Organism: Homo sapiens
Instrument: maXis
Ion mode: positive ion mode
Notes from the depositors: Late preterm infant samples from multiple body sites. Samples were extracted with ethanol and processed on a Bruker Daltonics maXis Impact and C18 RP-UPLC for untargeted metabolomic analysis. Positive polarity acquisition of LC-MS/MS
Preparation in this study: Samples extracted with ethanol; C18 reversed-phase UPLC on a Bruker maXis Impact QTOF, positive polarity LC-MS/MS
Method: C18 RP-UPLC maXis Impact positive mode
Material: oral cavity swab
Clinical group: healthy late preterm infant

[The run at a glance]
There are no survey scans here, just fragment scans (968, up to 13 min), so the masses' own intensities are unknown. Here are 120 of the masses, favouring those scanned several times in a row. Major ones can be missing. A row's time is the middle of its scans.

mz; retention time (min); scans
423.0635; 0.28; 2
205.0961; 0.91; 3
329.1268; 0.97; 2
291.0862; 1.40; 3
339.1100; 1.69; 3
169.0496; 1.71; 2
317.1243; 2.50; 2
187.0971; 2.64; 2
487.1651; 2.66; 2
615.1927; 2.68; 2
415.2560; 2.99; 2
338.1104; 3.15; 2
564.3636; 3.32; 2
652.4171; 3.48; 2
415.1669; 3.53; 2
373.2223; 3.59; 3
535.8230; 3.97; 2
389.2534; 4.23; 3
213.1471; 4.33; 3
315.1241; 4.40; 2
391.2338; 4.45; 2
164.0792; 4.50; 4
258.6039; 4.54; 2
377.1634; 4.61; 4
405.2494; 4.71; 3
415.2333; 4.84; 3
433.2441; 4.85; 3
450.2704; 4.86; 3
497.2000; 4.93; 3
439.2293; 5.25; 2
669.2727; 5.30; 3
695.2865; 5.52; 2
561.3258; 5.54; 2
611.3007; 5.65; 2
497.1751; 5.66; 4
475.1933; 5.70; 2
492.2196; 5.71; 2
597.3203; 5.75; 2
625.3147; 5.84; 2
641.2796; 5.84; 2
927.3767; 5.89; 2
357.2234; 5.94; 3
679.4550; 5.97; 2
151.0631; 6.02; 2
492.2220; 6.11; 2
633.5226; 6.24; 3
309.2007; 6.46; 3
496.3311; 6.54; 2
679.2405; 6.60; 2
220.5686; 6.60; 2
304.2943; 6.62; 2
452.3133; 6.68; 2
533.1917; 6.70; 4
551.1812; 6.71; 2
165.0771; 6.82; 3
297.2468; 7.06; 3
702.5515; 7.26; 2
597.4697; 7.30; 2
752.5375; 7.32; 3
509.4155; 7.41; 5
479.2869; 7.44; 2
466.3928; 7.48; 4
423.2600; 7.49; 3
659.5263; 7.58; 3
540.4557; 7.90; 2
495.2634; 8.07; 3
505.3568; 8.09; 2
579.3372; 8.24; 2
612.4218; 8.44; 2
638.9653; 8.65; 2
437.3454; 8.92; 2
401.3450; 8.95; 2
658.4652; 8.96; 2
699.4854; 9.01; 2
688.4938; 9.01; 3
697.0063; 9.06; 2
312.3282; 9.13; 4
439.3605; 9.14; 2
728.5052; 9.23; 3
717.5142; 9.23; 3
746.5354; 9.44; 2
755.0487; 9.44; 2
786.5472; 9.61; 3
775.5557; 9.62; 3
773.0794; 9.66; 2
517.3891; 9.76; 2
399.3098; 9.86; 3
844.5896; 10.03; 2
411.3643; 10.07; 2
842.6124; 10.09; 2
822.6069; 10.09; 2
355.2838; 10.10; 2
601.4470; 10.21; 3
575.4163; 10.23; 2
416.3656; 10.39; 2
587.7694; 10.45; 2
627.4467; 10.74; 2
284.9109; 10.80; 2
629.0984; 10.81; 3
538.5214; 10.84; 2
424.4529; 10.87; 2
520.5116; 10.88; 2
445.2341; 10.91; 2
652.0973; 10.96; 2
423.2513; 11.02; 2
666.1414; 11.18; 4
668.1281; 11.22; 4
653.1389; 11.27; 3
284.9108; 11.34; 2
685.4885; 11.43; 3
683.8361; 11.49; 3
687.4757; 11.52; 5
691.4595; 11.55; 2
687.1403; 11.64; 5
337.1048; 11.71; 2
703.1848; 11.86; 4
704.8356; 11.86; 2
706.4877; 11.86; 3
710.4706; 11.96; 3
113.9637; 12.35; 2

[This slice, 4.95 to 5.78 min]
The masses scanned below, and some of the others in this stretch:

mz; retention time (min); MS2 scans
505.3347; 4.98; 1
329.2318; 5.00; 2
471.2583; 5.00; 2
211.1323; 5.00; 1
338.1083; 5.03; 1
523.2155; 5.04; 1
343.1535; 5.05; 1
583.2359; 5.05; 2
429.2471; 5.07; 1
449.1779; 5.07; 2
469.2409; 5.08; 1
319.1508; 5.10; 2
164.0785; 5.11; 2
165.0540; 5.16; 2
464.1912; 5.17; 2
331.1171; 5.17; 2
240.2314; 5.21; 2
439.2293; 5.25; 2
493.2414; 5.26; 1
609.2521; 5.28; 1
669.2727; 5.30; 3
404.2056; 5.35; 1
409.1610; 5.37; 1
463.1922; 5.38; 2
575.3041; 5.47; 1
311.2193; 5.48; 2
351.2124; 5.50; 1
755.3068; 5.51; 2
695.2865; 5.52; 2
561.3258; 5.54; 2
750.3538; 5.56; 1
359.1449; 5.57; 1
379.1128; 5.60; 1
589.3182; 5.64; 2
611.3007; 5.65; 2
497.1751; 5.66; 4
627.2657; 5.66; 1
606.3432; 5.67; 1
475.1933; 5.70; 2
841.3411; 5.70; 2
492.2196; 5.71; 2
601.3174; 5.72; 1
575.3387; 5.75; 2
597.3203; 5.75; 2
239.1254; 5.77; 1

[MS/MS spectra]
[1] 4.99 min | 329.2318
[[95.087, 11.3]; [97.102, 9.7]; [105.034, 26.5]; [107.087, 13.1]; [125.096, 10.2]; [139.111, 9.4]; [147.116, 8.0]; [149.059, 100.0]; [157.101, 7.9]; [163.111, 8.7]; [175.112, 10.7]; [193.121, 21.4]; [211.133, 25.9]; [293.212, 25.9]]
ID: C18H33O5+; most likely C18H32O5 as [M+H]+. No structure assigned. Confidence 0.81.
Peak assignments:
- 95.087 C7H11+
- 97.102 C7H13+
- 105.034 C7H5O+
- 107.087 C8H11+
- 125.096 C8H13O+
- 139.111 C9H15O+
- 147.116 C11H15+
- 149.059 C9H9O2+
- 157.101 C12H13+
- 163.111 C11H15O+
- 175.112 C12H15O+
- 211.133 C12H19O3+
- 293.212 C18H29O3+ (loss of 2 H2O)

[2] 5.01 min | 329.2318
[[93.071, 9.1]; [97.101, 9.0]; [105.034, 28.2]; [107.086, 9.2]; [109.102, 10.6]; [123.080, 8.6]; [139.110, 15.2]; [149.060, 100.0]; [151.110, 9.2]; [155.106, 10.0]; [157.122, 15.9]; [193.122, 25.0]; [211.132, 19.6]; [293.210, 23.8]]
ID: A weak lead: FA 18:2;O3, C18H32O5, [M+H]+. Confidence 0.58.
Peak assignments:
- 93.071 C7H9+
- 97.101 C7H13+
- 105.034 C7H5O+
- 107.086 C8H11+
- 109.102 C8H13+
- 123.080 C8H11O+
- 139.110 C9H15O+
- 149.060 C9H9O2+
- 151.110 C10H15O+
- 155.106 C9H15O2+
- 157.122 C9H17O2+
- 211.132 C12H19O3+
- 293.210 C18H29O3+ (loss of 2 H2O)

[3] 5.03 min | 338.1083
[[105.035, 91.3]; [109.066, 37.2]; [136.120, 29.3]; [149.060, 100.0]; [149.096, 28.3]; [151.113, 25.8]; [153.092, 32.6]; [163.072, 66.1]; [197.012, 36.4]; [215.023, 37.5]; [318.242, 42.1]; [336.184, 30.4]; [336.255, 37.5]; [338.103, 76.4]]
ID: Tentatively Diethylene glycol dibenzoate, O=C(OCCOCCOC(=O)c1ccccc1)c1ccccc1 (C18H18O5, [M+Na]+). The selected precursor is its M+1 isotope peak. Confidence 0.52.

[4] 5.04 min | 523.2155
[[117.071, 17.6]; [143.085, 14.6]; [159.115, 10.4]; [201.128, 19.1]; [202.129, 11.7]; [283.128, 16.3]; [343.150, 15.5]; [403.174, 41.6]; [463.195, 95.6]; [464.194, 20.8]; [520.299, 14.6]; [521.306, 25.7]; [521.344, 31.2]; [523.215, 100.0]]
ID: C24H36NaO11+; most likely C24H36O11 as [M+Na]+. No structure assigned. Confidence 0.89.
Peak assignments:
- 117.071 C9H9+
- 343.150 C18H24NaO5+
- 463.195 C22H32NaO9+ (loss of C2H4O2)
- 523.215 C24H36NaO11+ (precursor)

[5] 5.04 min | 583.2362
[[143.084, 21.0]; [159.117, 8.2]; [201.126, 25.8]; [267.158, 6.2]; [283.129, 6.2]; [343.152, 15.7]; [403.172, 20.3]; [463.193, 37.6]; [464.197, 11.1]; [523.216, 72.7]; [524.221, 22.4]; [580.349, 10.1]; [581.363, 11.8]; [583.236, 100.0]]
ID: Ion formula probably C26H40NaO13+. Confidence 0.58.
Peak assignments:
- 283.129 C16H20NaO3+
- 343.152 C18H24NaO5+
- 403.172 C20H28NaO7+
- 523.216 C24H36NaO11+ (loss of C2H4O2)
- 583.236 C26H40NaO13+ (precursor)

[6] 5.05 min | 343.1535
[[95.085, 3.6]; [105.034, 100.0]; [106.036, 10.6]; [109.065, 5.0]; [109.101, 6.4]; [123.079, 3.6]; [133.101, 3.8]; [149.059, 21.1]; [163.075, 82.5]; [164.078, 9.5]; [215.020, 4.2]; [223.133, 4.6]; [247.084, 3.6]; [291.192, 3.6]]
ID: [M+H]+ of C20H22O5; probably Di(propylene glycol) dibenzoate, CC(COCC(C)OC(=O)c1ccccc1)OC(=O)c1ccccc1 or a near isomer. Confidence 0.85. Class: Benzene and substituted derivatives.
Ranked candidates for C20H22O5 [M+H]+:
- Di(propylene glycol) dibenzoate, CC(COCC(C)OC(=O)c1ccccc1)OC(=O)c1ccccc1: 0.29
- 2-(2-benzoyloxypropoxy)propyl benzoate, CC(COC(=O)c1ccccc1)OCC(C)OC(=O)c1ccccc1: 0.15
- 3-(3-benzoyloxypropoxy)propyl benzoate, O=C(OCCCOCCCOC(=O)c1ccccc1)c1ccccc1: 0.11
- 2-(1-benzoyloxypropan-2-yloxy)propyl benzoate, CC(COC(=O)c1ccccc1)OC(C)COC(=O)c1ccccc1: 0.06
- other: 0.39
Peak assignments:
- 105.034 C7H5O+
- 109.065 C7H9O+
- 109.101 C8H13+
- 149.059 C9H9O2+
- 163.075 C10H11O2+
- 223.133 C13H19O3+

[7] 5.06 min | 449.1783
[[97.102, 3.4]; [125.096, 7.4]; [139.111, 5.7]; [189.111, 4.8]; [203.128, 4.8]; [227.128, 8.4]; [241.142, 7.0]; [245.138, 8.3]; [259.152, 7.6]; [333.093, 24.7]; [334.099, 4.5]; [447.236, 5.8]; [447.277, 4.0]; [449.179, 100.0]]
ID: Ion formula probably C21H30NaO9+. This scan alone may not settle the call. Confidence 0.85.
Peak assignments:
- 97.102 C7H13+
- 189.111 C9H17O4+
- 203.128 C10H19O4+
- 333.093 C15H18NaO7+
- 449.179 C21H30NaO9+ (precursor)

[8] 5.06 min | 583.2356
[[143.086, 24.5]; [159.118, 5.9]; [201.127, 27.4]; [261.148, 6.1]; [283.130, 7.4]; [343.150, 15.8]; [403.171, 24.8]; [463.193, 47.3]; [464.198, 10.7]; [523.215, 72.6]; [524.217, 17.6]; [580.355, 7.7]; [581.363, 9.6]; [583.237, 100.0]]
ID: Ion formula probably C26H40NaO13+. Confidence 0.58.
Peak assignments:
- 143.086 C11H11+
- 159.118 C12H15+
- 283.130 C16H20NaO3+
- 343.150 C18H24NaO5+
- 403.171 C20H28NaO7+
- 523.215 C24H36NaO11+ (loss of C2H4O2)
- 583.237 C26H40NaO13+ (precursor)

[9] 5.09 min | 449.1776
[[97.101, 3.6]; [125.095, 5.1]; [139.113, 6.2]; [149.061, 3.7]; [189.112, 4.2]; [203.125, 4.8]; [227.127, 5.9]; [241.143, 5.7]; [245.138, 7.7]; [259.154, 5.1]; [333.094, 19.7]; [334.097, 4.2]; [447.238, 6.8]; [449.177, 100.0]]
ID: Ion formula probably C21H30NaO9+. This scan alone may not settle the call. Confidence 0.85.
Peak assignments:
- 97.101 C7H13+
- 139.113 C9H15O+
- 149.061 C9H9O2+
- 189.112 C9H17O4+
- 333.094 C15H18NaO7+
- 449.177 C21H30NaO9+ (precursor)

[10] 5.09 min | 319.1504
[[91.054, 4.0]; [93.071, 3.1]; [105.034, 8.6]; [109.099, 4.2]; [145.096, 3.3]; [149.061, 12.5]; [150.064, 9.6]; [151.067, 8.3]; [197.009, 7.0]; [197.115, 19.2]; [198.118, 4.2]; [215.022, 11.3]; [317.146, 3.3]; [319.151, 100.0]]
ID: C16H24NaO5+; most likely C16H24O5 as [M+Na]+. No structure assigned. This scan alone may not settle the call. Confidence 0.80.
Ranked candidates for C16H24O5 [M+Na]+:
- 2-[2-(2-propoxyethoxy)ethoxy]ethyl benzoate, CCCOCCOCCOCCOC(=O)c1ccccc1 (in silico): 0.09
- 2-[2-(2-propan-2-yloxyethoxy)ethoxy]ethyl benzoate, CC(C)OCCOCCOCCOC(=O)c1ccccc1: 0.09
- other: 0.82
Peak assignments:
- 93.071 C7H9+
- 105.034 C7H5O+
- 149.061 C9H9O2+
- 197.115 C9H18NaO3+

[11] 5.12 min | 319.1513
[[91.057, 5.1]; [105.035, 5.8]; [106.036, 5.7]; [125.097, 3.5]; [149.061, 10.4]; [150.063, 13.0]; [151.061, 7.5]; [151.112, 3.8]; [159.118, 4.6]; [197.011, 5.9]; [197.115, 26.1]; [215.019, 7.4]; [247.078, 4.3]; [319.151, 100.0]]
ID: Ion formula probably C16H24NaO5+. This scan alone may not settle the call. Confidence 0.68.
Ranked candidates for C16H24O5 [M+Na]+:
- 2-[2-(2-propoxyethoxy)ethoxy]ethyl benzoate, CCCOCCOCCOCCOC(=O)c1ccccc1 (in silico): 0.08
- 2-[2-(2-propan-2-yloxyethoxy)ethoxy]ethyl benzoate, CC(C)OCCOCCOCCOC(=O)c1ccccc1: 0.08
- other: 0.84
Peak assignments:
- 105.035 C7H5O+
- 125.097 C8H13O+
- 149.061 C9H9O2+
- 151.061 C5H11O5+
- 159.118 C12H15+
- 197.115 C9H18NaO3+
- 319.151 C16H24NaO5+ (precursor)

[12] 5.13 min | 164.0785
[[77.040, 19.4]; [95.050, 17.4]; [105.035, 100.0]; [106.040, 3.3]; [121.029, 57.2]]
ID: Ion formula C10H11O2+; adduct and structure open. The selected precursor is its M+1 isotope peak. Confidence 0.94.

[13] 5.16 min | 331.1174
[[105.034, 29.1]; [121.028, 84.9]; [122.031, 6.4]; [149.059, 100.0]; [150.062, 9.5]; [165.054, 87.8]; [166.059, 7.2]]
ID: C18H19O6+; most likely C18H18O6 as [M+H]+. No structure assigned. This scan alone may not settle the call. Confidence 0.83.
Ranked candidates for C18H18O6 [M+H]+:
- O=C(OCCOCCOC(=O)c1ccc(O)cc1)c1ccccc1 (in silico): 0.14
- O=C(OCCOCCOC(=O)c1ccccc1O)c1ccccc1 (in silico): 0.05
- other: 0.81
Peak assignments:
- 105.034 C7H5O+
- 121.028 C7H5O2+
- 149.059 C9H9O2+
- 165.054 C9H9O3+

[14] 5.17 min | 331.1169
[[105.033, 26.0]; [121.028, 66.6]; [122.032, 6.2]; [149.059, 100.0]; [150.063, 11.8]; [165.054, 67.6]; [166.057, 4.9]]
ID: C18H19O6+; most likely C18H18O6 as [M+H]+. No structure assigned. This scan alone may not settle the call. Confidence 0.83.
Ranked candidates for C18H18O6 [M+H]+:
- O=C(OCCOCCOC(=O)c1ccc(O)cc1)c1ccccc1 (in silico): 0.14
- O=C(OCCOCCOC(=O)c1ccccc1O)c1ccccc1 (in silico): 0.05
- other: 0.81
Peak assignments:
- 105.033 C7H5O+
- 121.028 C7H5O2+
- 149.059 C9H9O2+
- 165.054 C9H9O3+

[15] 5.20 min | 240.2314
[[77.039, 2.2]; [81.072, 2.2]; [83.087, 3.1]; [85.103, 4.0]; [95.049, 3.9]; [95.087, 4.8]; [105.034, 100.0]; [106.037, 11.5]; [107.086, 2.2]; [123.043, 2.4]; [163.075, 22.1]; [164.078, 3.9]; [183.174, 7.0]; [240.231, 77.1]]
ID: Ion formula probably C15H30NO+. This scan alone may not settle the call.

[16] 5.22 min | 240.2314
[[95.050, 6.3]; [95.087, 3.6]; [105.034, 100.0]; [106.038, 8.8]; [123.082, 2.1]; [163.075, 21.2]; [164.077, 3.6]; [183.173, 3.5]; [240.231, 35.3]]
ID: Ion formula probably C15H30NO+. This scan alone may not settle the call.

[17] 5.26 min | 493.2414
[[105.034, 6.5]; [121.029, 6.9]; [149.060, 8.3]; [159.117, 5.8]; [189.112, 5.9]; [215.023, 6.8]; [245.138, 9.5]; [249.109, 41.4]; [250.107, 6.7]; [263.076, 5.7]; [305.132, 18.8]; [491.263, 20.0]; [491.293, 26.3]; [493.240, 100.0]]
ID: Ion formula probably C24H38NaO9+. This scan alone may not settle the call. Confidence 0.68.
Peak assignments:
- 105.034 C7H5O+
- 121.029 C7H5O2+
- 149.060 C9H9O2+
- 189.112 C9H17O4+
- 249.109 C12H18NaO4+
- 493.240 C24H38NaO9+ (precursor)

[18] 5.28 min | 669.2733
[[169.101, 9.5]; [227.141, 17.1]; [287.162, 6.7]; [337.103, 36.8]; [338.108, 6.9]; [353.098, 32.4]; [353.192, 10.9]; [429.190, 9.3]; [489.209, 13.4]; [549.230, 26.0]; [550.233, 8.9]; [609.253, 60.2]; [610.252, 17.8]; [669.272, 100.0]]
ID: Ion formula probably C30H46NaO15+. Confidence 0.69.
Peak assignments:
- 429.190 C22H30NaO7+
- 489.209 C24H34NaO9+
- 609.253 C28H42NaO13+ (loss of C2H4O2)
- 669.272 C30H46NaO15+ (precursor)

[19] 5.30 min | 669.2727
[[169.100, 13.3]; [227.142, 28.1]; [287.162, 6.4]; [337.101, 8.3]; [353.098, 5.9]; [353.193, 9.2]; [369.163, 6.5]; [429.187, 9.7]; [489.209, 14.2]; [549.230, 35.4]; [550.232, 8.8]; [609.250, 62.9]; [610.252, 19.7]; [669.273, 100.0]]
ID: Ion formula probably C30H46NaO15+. Confidence 0.69.
Peak assignments:
- 429.187 C22H30NaO7+
- 489.209 C24H34NaO9+
- 609.250 C28H42NaO13+ (loss of C2H4O2)
- 669.273 C30H46NaO15+ (precursor)

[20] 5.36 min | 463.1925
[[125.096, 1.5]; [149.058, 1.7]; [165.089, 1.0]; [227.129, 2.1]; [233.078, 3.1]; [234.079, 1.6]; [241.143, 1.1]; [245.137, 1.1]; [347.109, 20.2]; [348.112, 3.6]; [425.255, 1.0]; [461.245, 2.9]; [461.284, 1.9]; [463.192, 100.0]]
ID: Ion formula probably C22H32NaO9+. This scan alone may not settle the call. Confidence 0.73.
Peak assignments:
- 149.058 C7H10NaO2+
- 165.089 C8H14NaO2+
- 233.078 C11H14NaO4+
- 347.109 C16H20NaO7+
- 463.192 C22H32NaO9+ (precursor)

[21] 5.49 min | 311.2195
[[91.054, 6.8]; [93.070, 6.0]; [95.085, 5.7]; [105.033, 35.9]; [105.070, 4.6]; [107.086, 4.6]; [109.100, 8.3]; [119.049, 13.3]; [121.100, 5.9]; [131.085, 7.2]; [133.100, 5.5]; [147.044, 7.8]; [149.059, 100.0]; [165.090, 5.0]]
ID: Ion formula probably C18H31O4+. This scan alone may not settle the call. Confidence 0.83.
Peak assignments:
- 91.054 C7H7+
- 93.070 C7H9+
- 95.085 C7H11+
- 105.033 C7H5O+
- 105.070 C8H9+
- 107.086 C8H11+
- 109.100 C8H13+
- 119.049 C8H7O+
- 121.100 C9H13+
- 131.085 C10H11+
- 133.100 C10H13+
- 147.044 C9H7O2+
- 149.059 C9H9O2+
- 165.090 C10H13O2+

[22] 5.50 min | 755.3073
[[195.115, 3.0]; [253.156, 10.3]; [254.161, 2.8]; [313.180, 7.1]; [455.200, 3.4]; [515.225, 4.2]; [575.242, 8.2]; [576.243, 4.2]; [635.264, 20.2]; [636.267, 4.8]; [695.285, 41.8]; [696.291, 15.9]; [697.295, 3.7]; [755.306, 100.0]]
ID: Ion formula probably C34H52NaO17+. Confidence 0.67.
Peak assignments:
- 253.156 C16H22NaO+
- 455.200 C24H32NaO7+
- 515.225 C26H36NaO9+
- 695.285 C32H48NaO15+ (loss of C2H4O2)
- 755.306 C34H52NaO17+ (precursor)

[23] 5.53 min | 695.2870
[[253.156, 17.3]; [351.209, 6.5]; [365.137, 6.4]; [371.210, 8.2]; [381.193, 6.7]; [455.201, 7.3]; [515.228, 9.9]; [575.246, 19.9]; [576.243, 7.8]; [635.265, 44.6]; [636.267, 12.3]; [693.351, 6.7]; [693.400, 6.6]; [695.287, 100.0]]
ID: Ion formula probably C32H48NaO15+. Confidence 0.58.
Peak assignments:
- 253.156 C16H22NaO+
- 371.210 C19H31O7+
- 455.201 C24H32NaO7+
- 515.228 C26H36NaO9+
- 635.265 C30H44NaO13+ (loss of C2H4O2)
- 695.287 C32H48NaO15+ (precursor)

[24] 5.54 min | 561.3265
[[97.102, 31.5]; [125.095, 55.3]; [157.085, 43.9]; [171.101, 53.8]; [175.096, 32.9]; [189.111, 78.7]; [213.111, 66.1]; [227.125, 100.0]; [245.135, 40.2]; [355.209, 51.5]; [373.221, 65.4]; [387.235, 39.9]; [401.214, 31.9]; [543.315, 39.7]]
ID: Ion formula probably C28H49O11+. This scan alone may not settle the call. Confidence 0.83.
Peak assignments:
- 97.102 C7H13+
- 125.095 C8H13O+
- 157.085 C8H13O3+
- 171.101 C9H15O3+
- 175.096 C8H15O4+
- 189.111 C9H17O4+
- 213.111 C11H17O4+
- 245.135 C19H17+
- 355.209 C19H31O6+
- 373.221 C19H33O7+
- 387.235 C20H35O7+
- 401.214 C20H33O8+
- 543.315 C28H47O10+ (loss of H2O)

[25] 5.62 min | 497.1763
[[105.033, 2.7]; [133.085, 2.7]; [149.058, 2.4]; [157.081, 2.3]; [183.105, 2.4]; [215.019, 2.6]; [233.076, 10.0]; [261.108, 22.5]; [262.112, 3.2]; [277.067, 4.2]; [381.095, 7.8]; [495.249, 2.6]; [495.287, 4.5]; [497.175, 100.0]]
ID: Ion formula probably C25H30NaO9+. This scan alone may not settle the call. Confidence 0.73.
Peak assignments:
- 133.085 C6H13O3+
- 149.058 C7H10NaO2+
- 233.076 C11H14NaO4+
- 261.108 C13H18NaO4+
- 277.067 C12H14NaO6+
- 381.095 C19H18NaO7+
- 497.175 C25H30NaO9+ (precursor)

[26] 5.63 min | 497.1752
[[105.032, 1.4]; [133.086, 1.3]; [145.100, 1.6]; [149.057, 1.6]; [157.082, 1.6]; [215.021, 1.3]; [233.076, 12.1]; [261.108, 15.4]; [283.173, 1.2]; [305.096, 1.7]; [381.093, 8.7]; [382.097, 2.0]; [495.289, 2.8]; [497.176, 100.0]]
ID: C25H30NaO9+; most likely C25H30O9 as [M+Na]+. No structure assigned. This scan alone may not settle the call. Confidence 0.79.
Peak assignments:
- 133.086 C6H13O3+
- 149.057 C7H10NaO2+
- 157.082 C6H14NaO3+
- 215.021 C8H7O7+
- 233.076 C11H14NaO4+
- 261.108 C13H18NaO4+
- 381.093 C19H18NaO7+
- 497.176 C25H30NaO9+ (precursor)

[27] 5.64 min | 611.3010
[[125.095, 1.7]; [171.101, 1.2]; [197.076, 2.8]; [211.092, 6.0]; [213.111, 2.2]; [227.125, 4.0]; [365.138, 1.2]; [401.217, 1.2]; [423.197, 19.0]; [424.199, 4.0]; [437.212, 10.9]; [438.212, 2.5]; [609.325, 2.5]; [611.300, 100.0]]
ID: Ion formula probably C29H48NaO12+.
Peak assignments:
- 227.125 C10H20NaO4+
- 423.197 C20H32NaO8+
- 437.212 C21H34NaO8+
- 611.300 C29H48NaO12+ (precursor)

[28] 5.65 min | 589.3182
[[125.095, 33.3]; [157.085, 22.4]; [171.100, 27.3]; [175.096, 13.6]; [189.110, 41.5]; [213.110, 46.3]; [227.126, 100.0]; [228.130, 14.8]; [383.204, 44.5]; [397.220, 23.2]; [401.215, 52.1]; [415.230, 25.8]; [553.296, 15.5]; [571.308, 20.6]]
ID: Ion formula C29H49O12+; adduct and structure open. Confidence 1.00. Class: Glycerolipids.
Peak assignments:
- 125.095 C8H13O+
- 157.085 C8H13O3+
- 175.096 C8H15O4+
- 213.110 C11H17O4+
- 383.204 C20H31O7+
- 397.220 C21H33O7+
- 401.215 C20H33O8+
- 415.230 C21H35O8+
- 553.296 C29H45O10+ (loss of 2 H2O)
- 571.308 C29H47O11+ (loss of H2O)

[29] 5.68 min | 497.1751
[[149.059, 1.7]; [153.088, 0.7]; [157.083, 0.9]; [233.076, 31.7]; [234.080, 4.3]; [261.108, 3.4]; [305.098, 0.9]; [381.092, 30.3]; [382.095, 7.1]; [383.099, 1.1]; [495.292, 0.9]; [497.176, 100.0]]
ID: C25H30NaO9+; most likely C25H30O9 as [M+Na]+. No structure assigned.

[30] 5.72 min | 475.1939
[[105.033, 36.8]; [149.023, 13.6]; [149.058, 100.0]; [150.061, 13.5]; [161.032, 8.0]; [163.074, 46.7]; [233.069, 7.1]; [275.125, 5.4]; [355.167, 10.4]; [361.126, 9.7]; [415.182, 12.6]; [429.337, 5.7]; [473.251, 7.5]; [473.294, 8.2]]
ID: Appears at about the same time as scan 26, and the two masses fit one molecule, C25H30O9, as [M+Na]+ there and [M+H]+ here. The ion is then C25H31O9+.

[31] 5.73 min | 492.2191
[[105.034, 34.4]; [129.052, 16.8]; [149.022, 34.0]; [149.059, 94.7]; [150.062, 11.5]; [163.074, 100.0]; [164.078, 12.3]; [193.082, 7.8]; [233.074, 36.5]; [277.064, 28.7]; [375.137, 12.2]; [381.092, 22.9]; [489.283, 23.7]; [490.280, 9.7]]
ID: Elutes with scan 26, and together they fit one molecule, C25H30O9, as [M+Na]+ there and [M+NH4]+ here. The ion is then C25H34NO9+.
Peak assignments:
- 105.034 C7H5O+
- 149.022 C8H5O3+
- 149.059 C9H9O2+
- 163.074 C10H11O2+

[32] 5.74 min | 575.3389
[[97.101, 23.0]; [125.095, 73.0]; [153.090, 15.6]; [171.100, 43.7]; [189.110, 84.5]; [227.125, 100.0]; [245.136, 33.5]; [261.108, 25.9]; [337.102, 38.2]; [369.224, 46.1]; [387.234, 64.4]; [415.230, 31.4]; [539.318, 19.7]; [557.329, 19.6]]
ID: Ion formula probably C29H51O11+. This scan alone may not settle the call.

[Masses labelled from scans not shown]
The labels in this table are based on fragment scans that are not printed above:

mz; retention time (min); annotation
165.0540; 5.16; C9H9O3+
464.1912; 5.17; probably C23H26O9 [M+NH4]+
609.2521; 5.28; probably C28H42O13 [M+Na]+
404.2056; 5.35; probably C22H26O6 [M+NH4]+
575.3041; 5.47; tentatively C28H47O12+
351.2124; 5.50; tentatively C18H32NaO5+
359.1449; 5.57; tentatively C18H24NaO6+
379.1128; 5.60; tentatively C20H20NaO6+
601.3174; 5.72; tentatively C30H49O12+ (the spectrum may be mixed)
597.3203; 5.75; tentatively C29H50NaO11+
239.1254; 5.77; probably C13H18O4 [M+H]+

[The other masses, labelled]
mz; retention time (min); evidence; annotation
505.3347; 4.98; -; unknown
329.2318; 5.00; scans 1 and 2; tentatively FA 18:2;O3, C18H32O5 [M+H]+
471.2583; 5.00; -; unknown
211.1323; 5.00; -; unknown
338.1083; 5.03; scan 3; perhaps an isotope peak of C18H18NaO5+
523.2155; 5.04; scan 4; probably C24H36O11 [M+Na]+
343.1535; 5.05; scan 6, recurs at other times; likely Di(propylene glycol) dibenzoate or an isomer, C20H22O5 [M+H]+, usually a lab contaminant (perhaps background, or a peak's tail)
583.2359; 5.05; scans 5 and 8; tentatively C26H40NaO13+
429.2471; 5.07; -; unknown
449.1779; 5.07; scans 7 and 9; tentatively C21H30NaO9+
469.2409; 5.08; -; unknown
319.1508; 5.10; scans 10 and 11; probably C16H24O5 [M+Na]+
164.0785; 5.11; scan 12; perhaps an isotope peak of C10H11O2+
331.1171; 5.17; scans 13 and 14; probably C18H18O6 [M+H]+
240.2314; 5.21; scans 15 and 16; tentatively C15H30NO+
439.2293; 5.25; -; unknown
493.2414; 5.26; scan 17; tentatively C24H38NaO9+
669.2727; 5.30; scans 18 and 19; tentatively C30H46NaO15+
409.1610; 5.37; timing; probably [M+Na]+ of the molecule that gives 404.2056 (C22H26O6)
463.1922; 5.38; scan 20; tentatively C22H32NaO9+
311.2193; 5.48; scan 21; tentatively C18H31O4+
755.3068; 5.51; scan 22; tentatively C34H52NaO17+
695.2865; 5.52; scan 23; tentatively C32H48NaO15+
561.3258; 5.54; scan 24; tentatively C28H49O11+
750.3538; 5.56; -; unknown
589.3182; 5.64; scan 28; C29H49O12+
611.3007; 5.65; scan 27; tentatively C29H48NaO12+
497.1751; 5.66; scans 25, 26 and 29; probably C25H30O9 [M+Na]+
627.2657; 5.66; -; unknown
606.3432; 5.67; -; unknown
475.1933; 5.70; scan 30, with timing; probably [M+H]+ of the molecule that gives 497.1751 (C25H30O9)
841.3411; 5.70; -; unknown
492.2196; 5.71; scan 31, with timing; probably [M+NH4]+ of the molecule that gives 497.1751 (C25H30O9)
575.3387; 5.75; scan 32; tentatively C29H51O11+

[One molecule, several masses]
- At 5.35 min, 2 masses probably come from one molecule, C22H26O6: 404.2056 [M+NH4]+ and 409.1610 [M+Na]+.
- At 5.66 min, 3 masses probably come from one molecule, C25H30O9: 497.1751 [M+Na]+, 475.1933 [M+H]+ and 492.2196 [M+NH4]+.